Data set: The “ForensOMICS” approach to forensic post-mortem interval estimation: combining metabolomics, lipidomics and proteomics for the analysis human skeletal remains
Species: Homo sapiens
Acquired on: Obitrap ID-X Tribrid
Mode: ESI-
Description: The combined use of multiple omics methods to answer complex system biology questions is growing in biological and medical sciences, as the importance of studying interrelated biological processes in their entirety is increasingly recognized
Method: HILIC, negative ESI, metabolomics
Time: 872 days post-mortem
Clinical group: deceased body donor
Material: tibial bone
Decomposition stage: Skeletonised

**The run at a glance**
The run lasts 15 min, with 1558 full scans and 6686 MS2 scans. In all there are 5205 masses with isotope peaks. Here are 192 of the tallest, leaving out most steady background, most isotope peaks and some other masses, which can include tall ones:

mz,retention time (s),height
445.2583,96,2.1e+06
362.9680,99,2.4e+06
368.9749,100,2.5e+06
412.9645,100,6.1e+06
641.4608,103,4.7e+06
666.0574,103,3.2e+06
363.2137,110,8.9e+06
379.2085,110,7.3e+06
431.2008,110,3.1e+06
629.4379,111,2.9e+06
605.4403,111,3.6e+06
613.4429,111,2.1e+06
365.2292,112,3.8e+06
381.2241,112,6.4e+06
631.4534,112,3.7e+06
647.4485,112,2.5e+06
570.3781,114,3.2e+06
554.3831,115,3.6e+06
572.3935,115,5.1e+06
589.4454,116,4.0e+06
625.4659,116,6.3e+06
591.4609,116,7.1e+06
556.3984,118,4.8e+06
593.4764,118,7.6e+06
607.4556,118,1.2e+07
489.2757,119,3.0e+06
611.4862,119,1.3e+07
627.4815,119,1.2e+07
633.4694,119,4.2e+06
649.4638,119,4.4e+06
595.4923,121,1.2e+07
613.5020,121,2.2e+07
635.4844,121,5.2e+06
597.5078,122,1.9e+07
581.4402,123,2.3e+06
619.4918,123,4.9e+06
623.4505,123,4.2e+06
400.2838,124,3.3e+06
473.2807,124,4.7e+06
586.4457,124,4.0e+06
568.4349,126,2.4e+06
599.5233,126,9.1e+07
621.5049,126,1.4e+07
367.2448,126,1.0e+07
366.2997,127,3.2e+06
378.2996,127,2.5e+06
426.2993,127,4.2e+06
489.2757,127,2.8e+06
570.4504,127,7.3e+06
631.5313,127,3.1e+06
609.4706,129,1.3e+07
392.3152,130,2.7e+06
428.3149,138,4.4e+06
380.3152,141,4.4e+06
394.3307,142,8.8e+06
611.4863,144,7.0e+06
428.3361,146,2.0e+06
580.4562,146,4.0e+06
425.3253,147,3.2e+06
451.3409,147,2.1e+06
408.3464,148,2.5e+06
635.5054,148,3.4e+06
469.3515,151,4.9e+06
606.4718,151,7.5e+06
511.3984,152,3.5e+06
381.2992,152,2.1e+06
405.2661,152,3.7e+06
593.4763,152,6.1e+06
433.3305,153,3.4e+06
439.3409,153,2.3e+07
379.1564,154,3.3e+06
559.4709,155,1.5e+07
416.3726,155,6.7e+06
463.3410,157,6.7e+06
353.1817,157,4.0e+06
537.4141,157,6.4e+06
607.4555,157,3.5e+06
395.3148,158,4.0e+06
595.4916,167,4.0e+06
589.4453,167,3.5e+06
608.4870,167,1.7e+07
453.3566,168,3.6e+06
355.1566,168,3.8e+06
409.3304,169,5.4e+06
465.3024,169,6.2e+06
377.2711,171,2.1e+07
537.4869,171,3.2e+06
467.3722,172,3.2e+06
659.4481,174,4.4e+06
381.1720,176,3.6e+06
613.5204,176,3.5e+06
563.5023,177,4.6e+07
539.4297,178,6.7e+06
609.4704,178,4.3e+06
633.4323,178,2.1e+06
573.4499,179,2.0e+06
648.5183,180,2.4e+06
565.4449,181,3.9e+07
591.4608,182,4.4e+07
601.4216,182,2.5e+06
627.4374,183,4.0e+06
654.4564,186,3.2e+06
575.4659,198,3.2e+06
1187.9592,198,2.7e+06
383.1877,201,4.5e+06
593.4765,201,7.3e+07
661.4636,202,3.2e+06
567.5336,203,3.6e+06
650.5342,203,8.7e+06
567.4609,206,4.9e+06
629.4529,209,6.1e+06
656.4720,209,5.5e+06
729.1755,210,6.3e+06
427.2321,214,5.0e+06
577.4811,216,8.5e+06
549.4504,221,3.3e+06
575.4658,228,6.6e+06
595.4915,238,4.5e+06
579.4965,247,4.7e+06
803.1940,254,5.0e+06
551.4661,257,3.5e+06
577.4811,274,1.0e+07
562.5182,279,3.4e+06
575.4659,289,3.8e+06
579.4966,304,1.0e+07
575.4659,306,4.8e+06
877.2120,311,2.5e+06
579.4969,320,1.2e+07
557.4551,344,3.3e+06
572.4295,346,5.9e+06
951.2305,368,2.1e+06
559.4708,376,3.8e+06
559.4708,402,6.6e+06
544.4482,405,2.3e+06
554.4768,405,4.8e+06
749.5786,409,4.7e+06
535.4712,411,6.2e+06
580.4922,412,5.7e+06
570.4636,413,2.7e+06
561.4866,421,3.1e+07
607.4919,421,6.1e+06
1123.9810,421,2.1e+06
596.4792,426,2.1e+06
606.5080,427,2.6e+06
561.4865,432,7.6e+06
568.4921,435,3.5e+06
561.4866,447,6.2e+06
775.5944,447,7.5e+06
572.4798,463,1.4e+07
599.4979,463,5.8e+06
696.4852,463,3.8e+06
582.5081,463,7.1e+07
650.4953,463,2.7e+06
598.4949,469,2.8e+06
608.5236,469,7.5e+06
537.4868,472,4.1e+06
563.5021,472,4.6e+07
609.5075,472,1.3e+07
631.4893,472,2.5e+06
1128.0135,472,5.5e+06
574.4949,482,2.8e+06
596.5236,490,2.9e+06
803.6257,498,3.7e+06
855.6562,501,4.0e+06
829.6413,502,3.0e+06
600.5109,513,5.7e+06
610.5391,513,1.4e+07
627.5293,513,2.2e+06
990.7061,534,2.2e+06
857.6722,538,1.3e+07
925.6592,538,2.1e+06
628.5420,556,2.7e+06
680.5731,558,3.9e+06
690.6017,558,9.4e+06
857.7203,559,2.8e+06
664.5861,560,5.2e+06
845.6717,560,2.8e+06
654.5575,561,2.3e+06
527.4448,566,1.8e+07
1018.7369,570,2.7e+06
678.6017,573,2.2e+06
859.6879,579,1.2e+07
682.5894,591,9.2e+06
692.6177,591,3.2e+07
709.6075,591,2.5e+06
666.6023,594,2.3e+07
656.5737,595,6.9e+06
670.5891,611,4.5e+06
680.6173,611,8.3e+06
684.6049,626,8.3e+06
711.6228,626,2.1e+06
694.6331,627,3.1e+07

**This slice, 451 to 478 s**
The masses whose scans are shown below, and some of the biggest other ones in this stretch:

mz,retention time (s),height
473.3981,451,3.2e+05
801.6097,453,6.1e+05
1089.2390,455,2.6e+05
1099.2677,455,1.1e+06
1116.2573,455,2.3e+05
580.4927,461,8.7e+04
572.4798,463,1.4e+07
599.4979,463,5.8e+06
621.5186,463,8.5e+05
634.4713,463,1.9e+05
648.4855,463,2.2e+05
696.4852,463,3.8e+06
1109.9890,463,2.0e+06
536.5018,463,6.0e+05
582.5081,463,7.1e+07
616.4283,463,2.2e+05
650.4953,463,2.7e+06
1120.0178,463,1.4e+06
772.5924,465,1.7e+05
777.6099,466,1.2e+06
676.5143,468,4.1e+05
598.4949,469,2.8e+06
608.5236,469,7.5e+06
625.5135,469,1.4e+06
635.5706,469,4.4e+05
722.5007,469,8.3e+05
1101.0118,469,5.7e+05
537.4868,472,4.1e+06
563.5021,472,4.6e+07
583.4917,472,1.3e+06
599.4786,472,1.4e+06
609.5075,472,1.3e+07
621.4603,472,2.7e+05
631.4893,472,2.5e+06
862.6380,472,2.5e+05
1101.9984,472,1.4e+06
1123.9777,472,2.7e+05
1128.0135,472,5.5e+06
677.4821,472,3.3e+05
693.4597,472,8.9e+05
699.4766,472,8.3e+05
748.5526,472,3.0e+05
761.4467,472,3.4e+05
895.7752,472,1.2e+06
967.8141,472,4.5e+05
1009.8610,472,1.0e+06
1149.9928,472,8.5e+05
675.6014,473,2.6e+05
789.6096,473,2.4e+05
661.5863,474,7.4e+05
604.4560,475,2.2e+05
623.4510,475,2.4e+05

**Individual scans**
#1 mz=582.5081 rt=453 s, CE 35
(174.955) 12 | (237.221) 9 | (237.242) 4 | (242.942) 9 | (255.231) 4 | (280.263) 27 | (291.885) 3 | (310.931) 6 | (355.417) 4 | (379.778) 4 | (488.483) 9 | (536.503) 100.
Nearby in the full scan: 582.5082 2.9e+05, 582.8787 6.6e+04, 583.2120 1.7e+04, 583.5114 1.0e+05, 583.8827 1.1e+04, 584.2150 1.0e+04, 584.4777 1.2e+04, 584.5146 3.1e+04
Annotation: The ion is C35H68NO5-. Confidence 1.00. Likely class: Sphingolipids.
Assigned peaks:
  237.221 C16H29O-
  255.231 C16H31O2-
  280.263 C18H34NO-
  488.483 C33H62NO- (loss of C2H6O4)
  536.503 C34H66NO3- (loss of CH2O2)

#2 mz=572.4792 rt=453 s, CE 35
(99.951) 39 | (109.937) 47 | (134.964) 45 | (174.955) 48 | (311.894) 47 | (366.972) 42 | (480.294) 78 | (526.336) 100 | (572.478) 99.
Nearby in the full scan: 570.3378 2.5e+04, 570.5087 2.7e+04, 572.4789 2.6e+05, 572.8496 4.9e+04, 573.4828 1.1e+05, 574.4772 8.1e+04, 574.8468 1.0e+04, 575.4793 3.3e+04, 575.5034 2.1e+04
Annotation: Comes out with scan 1, and the two masses fit one molecule, C34H67NO3, as [M+HCOO]- there and [M+Cl]- here. The ion is then C34H67ClNO3-.

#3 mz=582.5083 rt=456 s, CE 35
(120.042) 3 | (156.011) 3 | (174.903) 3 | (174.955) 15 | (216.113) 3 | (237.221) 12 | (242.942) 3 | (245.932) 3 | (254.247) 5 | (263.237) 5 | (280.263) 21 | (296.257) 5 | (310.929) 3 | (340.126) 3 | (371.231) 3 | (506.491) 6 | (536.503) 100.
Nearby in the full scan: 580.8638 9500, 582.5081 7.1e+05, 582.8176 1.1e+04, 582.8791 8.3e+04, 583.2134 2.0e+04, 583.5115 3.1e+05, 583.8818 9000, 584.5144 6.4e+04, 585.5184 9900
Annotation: The ion is C35H68NO5-. Confidence 1.00. Likely class: Sphingolipids.
Assigned peaks:
  237.221 C16H29O-
  254.247 C16H32NO-
  263.237 C18H31O-
  280.263 C18H34NO-
  296.257 C18H34NO2-
  506.491 C33H64NO2- (loss of C2H4O3)
  536.503 C34H66NO3- (loss of CH2O2)

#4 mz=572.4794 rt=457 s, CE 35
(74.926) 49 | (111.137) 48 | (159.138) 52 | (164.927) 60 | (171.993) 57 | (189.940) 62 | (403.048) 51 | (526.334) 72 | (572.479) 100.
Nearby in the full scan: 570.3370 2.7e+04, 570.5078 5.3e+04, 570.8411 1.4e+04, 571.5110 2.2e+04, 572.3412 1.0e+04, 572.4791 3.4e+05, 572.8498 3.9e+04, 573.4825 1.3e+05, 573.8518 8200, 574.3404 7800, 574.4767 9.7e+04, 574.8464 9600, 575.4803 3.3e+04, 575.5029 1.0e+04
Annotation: Appears at about the same time as scan 1, and the two masses fit one molecule, C34H67NO3, as [M+HCOO]- there and [M+Cl]- here. The ion is then C34H67ClNO3-.

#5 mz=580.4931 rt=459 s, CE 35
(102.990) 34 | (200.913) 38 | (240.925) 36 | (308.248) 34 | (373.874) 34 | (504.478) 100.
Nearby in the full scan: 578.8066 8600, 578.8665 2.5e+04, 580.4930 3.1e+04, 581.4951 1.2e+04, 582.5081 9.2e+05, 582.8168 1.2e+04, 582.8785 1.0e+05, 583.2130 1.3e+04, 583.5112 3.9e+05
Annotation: Ion formula probably C35H66NO5-. Confidence 0.54.
Assigned peaks:
  504.478 C33H62NO2- (loss of C2H4O3)

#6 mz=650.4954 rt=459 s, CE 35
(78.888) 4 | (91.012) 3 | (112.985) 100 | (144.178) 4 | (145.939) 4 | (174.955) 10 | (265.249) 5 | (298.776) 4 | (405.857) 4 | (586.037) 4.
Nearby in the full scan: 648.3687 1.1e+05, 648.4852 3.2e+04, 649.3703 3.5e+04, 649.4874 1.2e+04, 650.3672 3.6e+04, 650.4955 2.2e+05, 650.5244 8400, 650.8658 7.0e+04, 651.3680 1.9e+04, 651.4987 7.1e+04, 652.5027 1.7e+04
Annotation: Appears at about the same time as scan 1, and the two masses fit one molecule, C34H67NO3, as [M+HCOO]- there and [M+HCOO+HCOONa]- here. From this scan alone: Tentatively the lipid Cer 34:1;O2 (C34H67NO3, [M+CF3COO]-). Another ion of the same compound would help confirm this. Confidence 0.56.
Assigned peaks:
  112.985 C2F3O2-

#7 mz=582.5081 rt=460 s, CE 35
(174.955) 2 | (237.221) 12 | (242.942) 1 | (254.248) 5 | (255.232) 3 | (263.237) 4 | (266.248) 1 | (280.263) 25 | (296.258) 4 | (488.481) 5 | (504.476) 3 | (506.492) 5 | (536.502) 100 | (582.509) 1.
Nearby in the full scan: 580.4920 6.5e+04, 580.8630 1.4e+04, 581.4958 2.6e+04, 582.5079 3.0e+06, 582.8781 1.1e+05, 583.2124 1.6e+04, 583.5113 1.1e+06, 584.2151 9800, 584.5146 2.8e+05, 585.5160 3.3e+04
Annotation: Comes out with scan 6, and together they fit one molecule, C34H67NO3, as [M+CF3COO]- there and [M+HCOO]- here. That would make the ion C35H68NO5-.
Assigned peaks:
  237.221 C16H29O-
  254.248 C16H32NO-
  263.237 C18H31O-
  280.263 C18H34NO-
  488.481 C33H62NO- (loss of C2H6O4)
  506.492 C33H64NO2- (loss of C2H4O3)
  536.502 C34H66NO3- (loss of CH2O2)
  582.509 C35H68NO5- precursor

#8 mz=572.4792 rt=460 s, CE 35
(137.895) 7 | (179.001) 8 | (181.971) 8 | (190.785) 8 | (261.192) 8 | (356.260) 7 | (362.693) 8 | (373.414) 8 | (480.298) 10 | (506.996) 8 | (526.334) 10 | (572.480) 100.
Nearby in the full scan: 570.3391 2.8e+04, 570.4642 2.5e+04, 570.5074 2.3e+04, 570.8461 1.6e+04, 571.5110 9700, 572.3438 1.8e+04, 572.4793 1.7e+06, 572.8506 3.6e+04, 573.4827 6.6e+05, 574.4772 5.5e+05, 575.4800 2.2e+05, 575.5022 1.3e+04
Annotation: Elutes with scan 6, and together they fit one molecule, C34H67NO3, as [M+CF3COO]- there and [M+Cl]- here. That would make the ion C34H67ClNO3-.

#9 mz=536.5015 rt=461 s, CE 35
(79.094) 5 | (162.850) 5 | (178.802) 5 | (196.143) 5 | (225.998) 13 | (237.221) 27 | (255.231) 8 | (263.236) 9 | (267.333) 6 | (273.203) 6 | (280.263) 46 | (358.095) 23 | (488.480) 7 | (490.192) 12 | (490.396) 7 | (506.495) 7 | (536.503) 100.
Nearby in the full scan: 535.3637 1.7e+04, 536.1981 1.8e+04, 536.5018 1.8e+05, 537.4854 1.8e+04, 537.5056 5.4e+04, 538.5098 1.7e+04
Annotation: Elutes with scan 6, and the two masses fit one molecule, C34H67NO3, as [M+CF3COO]- there and [M-H]- here. The ion is then C34H66NO3-.
Assigned peaks:
  237.221 C16H29O-
  255.231 C16H31O2-
  263.236 C18H31O-
  280.263 C18H34NO-
  488.480 C33H62NO- (loss of CH4O2)
  506.495 C33H64NO2- (loss of CH2O)
  536.503 C34H66NO3- precursor

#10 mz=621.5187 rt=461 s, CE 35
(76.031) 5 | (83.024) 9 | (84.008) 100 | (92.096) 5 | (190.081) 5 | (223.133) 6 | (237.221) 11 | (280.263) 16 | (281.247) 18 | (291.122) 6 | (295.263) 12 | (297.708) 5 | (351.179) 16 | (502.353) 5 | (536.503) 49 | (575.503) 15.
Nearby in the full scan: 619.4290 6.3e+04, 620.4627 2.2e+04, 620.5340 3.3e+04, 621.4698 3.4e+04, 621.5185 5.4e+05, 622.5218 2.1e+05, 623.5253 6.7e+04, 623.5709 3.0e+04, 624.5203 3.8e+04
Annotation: Formula candidates: C37H69N2O5-, score 0.40. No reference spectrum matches.

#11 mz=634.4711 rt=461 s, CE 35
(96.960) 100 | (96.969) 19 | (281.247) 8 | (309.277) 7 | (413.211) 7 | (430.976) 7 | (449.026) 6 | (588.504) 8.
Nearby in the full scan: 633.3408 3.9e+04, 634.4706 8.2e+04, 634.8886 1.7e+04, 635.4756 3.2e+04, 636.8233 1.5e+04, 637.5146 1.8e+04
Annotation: Formula candidates: C34H70NO5P2-, score 0.21. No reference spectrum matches.

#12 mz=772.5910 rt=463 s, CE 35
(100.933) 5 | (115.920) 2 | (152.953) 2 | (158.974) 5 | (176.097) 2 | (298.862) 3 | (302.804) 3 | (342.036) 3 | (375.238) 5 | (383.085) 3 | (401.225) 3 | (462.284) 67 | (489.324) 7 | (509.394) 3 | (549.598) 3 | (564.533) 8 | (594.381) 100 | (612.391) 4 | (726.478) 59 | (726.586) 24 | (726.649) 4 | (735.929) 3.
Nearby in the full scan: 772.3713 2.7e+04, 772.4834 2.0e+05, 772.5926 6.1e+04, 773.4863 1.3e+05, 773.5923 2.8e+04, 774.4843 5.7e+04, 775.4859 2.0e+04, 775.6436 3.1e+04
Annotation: The ion is C43H82NO10-. Some main peaks are unassigned, so the spectrum may be mixed. The spectrum may be mixed.

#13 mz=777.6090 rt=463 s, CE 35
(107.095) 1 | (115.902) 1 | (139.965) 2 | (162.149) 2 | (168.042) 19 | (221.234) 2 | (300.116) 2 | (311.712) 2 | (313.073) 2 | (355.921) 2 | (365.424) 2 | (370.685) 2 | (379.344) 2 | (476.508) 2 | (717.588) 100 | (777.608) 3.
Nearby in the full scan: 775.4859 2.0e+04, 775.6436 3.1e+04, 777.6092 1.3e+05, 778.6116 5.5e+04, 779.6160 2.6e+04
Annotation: Fragments are those of a sphingomyelin. Mass fits SM 36:0;O2, C41H85N2O6P, as [M+HCOO]-.
Assigned peaks:
  168.042 C4H11NO4P-
  717.588 C40H82N2O6P- (loss of C2H4O2)
  777.608 C42H86N2O8P- precursor

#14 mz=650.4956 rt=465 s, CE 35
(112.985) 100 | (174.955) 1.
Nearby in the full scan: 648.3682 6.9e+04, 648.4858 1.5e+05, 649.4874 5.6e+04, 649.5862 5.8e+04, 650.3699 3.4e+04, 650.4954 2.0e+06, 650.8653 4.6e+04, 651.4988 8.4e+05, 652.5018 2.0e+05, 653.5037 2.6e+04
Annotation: This mass peaks at the same time as that of scan 1, and the two masses fit one molecule, C34H67NO3, as [M+HCOO]- there and [M+HCOO+HCOONa]- here. Going by this scan only: Tentatively the lipid Cer 34:1;O2 (C34H67NO3, [M+CF3COO]-). Another ion of the same compound would help confirm this. Confidence 0.56.
Assigned peaks:
  112.985 C2F3O2-

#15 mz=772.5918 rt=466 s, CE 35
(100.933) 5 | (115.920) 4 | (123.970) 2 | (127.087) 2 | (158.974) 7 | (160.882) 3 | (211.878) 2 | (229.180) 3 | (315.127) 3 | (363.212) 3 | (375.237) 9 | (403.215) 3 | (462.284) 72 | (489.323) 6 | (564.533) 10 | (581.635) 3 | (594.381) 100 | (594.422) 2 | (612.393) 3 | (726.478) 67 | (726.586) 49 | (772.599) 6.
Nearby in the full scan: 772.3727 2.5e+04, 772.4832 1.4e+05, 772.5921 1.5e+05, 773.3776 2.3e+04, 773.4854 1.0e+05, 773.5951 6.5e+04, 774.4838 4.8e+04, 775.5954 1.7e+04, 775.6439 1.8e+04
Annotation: The ion is C43H82NO10-. Some main peaks are unassigned, so the spectrum may be mixed. The spectrum may be mixed.

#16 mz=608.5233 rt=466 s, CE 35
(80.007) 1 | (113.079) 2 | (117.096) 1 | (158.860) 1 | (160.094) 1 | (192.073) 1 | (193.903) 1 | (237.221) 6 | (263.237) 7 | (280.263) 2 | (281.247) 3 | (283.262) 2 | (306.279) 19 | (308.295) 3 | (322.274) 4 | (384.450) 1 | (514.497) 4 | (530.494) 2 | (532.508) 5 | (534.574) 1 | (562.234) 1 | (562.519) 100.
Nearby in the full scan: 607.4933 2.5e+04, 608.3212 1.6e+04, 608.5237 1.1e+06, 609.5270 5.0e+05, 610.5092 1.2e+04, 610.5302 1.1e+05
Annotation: The ion is C37H70NO5-. Confidence 1.00.
Assigned peaks:
  237.221 C16H29O-
  263.237 C18H31O-
  306.279 C20H36NO-
  532.508 C35H66NO2- (loss of C2H4O3)
  562.519 C36H68NO3- (loss of CH2O2)

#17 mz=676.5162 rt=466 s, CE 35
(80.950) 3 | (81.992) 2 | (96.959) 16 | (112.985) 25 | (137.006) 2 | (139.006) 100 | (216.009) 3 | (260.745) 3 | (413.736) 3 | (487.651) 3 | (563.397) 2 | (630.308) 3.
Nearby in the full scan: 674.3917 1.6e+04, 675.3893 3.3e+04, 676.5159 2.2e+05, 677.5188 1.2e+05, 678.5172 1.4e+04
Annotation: The ion is C38H71NNaO7-. Another ion of the same compound would help confirm this. Some main peaks are unassigned, so the spectrum may be mixed.

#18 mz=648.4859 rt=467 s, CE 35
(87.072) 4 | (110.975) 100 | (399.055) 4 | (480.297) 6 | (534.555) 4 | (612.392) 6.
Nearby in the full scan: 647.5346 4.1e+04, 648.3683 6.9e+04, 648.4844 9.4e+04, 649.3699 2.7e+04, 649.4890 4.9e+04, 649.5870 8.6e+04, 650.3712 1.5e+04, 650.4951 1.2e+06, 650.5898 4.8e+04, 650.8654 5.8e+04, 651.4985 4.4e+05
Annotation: Formula candidates: C35H70NO7S-, score 0.28. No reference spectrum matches.

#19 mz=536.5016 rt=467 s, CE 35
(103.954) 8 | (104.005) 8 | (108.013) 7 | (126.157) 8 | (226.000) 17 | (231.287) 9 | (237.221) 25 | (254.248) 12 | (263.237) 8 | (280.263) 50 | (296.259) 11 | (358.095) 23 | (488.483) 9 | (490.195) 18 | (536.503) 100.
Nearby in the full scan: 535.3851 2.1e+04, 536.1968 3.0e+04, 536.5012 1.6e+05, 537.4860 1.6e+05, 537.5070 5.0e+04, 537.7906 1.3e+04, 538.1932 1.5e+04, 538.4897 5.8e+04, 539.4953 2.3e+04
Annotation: Elutes with scan 6, and together they fit one molecule, C34H67NO3, as [M+CF3COO]- there and [M-H]- here. Probably Cer 34:1;O2, C34H67NO3, as [M-H]-. Another ion of the same compound would help confirm this. Confidence 0.82.
Assigned peaks:
  237.221 C16H29O-
  254.248 C16H32NO-
  263.237 C18H31O-
  280.263 C18H34NO-
  296.259 C18H34NO2-
  488.483 C33H62NO- (loss of CH4O2)
  536.503 C34H66NO3- precursor

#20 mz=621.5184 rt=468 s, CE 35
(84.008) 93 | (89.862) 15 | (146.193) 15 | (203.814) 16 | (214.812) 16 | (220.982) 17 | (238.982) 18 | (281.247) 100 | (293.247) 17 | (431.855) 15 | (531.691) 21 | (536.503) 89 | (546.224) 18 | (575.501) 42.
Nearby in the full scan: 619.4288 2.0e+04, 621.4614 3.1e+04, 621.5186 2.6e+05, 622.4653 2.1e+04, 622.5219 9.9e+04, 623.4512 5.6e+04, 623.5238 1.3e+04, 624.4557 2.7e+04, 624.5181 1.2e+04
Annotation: Formula candidates: C37H69N2O5-, score 0.35. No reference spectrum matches.

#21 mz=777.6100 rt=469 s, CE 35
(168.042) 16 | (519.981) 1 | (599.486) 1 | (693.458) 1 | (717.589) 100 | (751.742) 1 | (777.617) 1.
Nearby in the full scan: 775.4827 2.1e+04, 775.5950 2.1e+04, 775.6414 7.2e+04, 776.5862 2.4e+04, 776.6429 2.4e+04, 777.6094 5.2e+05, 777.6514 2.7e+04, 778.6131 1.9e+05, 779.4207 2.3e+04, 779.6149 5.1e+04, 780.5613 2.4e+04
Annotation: SM 36:0;O2, C41H85N2O6P, [M+HCOO]-; sphingomyelin by its class-specific fragments.
Assigned peaks:
  168.042 C4H11NO4P-
  717.589 C40H82N2O6P- (loss of C2H4O2)
  777.617 C42H86N2O8P- precursor

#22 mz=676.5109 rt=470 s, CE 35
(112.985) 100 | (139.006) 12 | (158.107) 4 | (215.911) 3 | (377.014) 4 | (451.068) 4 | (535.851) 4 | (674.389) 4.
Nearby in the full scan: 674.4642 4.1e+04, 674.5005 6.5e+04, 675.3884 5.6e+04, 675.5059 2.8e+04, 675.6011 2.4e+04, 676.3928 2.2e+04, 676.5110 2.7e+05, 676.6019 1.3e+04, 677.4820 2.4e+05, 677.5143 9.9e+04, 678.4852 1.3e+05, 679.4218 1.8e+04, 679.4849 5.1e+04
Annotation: The ion is C38H71NNaO7-. Another ion of the same compound would help confirm this. Confidence 0.98.
Assigned peaks:
  112.985 C2H2NaO4-

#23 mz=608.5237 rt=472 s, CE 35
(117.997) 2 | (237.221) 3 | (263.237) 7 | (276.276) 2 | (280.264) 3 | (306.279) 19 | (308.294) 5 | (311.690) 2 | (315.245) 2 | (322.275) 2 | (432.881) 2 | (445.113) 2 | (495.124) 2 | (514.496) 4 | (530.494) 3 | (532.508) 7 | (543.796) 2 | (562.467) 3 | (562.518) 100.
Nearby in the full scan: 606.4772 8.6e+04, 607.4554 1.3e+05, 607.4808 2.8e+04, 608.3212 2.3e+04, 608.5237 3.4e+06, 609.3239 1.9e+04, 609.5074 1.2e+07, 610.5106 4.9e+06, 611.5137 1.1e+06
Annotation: The ion is C37H70NO5-. Confidence 1.00.
Assigned peaks:
  263.237 C18H31O-
  306.279 C20H36NO-
  308.294 C20H38NO-
  532.508 C35H66NO2- (loss of C2H4O3)
  562.518 C36H68NO3- (loss of CH2O2)

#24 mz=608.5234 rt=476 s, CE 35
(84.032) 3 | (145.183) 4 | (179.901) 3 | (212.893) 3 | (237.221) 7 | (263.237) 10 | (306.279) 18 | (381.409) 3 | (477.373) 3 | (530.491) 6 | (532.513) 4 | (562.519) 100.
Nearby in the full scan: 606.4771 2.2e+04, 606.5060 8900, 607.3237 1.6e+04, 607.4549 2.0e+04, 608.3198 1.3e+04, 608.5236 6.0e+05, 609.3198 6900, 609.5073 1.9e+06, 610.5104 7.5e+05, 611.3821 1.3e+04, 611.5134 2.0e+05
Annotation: The ion is C37H70NO5-. Confidence 1.00.
Assigned peaks:
  237.221 C16H29O-
  263.237 C18H31O-
  306.279 C20H36NO-
  530.491 C35H64NO2- (loss of C2H6O3)
  532.513 C35H66NO2- (loss of C2H4O3)
  562.519 C36H68NO3- (loss of CH2O2)

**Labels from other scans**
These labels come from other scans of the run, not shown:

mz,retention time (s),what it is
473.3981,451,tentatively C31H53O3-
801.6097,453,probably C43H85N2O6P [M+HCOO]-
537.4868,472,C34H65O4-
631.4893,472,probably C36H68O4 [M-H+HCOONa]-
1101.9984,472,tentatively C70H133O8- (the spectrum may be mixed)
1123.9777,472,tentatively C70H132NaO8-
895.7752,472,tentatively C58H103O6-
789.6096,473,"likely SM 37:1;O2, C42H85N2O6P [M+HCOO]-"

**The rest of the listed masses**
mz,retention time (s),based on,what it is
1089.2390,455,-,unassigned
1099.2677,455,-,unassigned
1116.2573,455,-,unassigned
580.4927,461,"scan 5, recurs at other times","tentatively C35H66NO5- (perhaps background, or a peak's tail)"
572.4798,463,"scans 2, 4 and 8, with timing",probably [M+Cl]- of the molecule that gives 536.5018 (likely Cer 34:1;O2)
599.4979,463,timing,probably [M+NO3]- of the molecule that gives 536.5018 (likely Cer 34:1;O2)
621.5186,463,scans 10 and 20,unassigned
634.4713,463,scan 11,unassigned
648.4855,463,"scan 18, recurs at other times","unassigned (perhaps background, or a peak's tail)"
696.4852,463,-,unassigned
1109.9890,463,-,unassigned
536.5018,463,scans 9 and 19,"likely Cer 34:1;O2, C34H67NO3 [M-H]-"
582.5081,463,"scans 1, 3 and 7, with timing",probably [M+HCOO]- of the molecule that gives 536.5018 (likely Cer 34:1;O2)
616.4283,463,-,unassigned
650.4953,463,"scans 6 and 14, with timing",probably [M+CF3COO]- of the molecule that gives 536.5018 (likely Cer 34:1;O2)
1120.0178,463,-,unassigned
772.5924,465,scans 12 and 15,probably C43H82NO10- (the spectrum may be mixed)
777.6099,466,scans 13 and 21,"SM 36:0;O2, C41H85N2O6P [M+HCOO]-"
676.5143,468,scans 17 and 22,probably C38H71NNaO7- (the spectrum may be mixed)
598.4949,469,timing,probably [M+Cl]- of the molecule that gives 608.5236 (C36H69NO3)
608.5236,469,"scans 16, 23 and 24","C37H70NO5-, which with 598.4949 and 625.5135 fits [M+HCOO]- of C36H69NO3"
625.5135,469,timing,probably [M+NO3]- of the molecule that gives 608.5236 (C36H69NO3)
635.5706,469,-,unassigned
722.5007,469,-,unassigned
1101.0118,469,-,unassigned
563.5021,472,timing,probably [M-H]- of the molecule that gives 631.4893 (C36H68O4)
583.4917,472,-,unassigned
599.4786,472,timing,probably [M+Cl]- of the molecule that gives 631.4893 (C36H68O4)
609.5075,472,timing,probably [M+HCOO]- of the molecule that gives 631.4893 (C36H68O4)
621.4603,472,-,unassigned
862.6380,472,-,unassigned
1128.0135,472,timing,probably [2M-H]- of the molecule that gives 631.4893 (C36H68O4)
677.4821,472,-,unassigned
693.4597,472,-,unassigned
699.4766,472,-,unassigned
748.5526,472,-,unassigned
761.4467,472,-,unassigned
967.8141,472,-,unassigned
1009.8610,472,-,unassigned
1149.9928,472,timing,probably [2M+Na-2H]- of the molecule that gives 631.4893 (C36H68O4)
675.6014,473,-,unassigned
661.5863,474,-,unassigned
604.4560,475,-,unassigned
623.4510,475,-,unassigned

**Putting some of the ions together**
- At 463 s, 5 masses probably come from one molecule, likely Cer 34:1;O2 (C34H67NO3): 536.5018 [M-H]-, 582.5081 [M+HCOO]-, 572.4798 [M+Cl]-, 599.4979 [M+NO3]- and 650.4953 [M+CF3COO]-.
- At 469 s, 3 masses probably come from one molecule, C36H69NO3: 608.5236 [M+HCOO]-, 598.4949 [M+Cl]- and 625.5135 [M+NO3]-.
- At 472 s, 6 masses probably come from one molecule, C36H68O4: 631.4893 [M-H+HCOONa]-, 563.5021 [M-H]-, 609.5075 [M+HCOO]-, 599.4786 [M+Cl]-, 1128.0135 [2M-H]- and 1149.9928 [2M+Na-2H]-.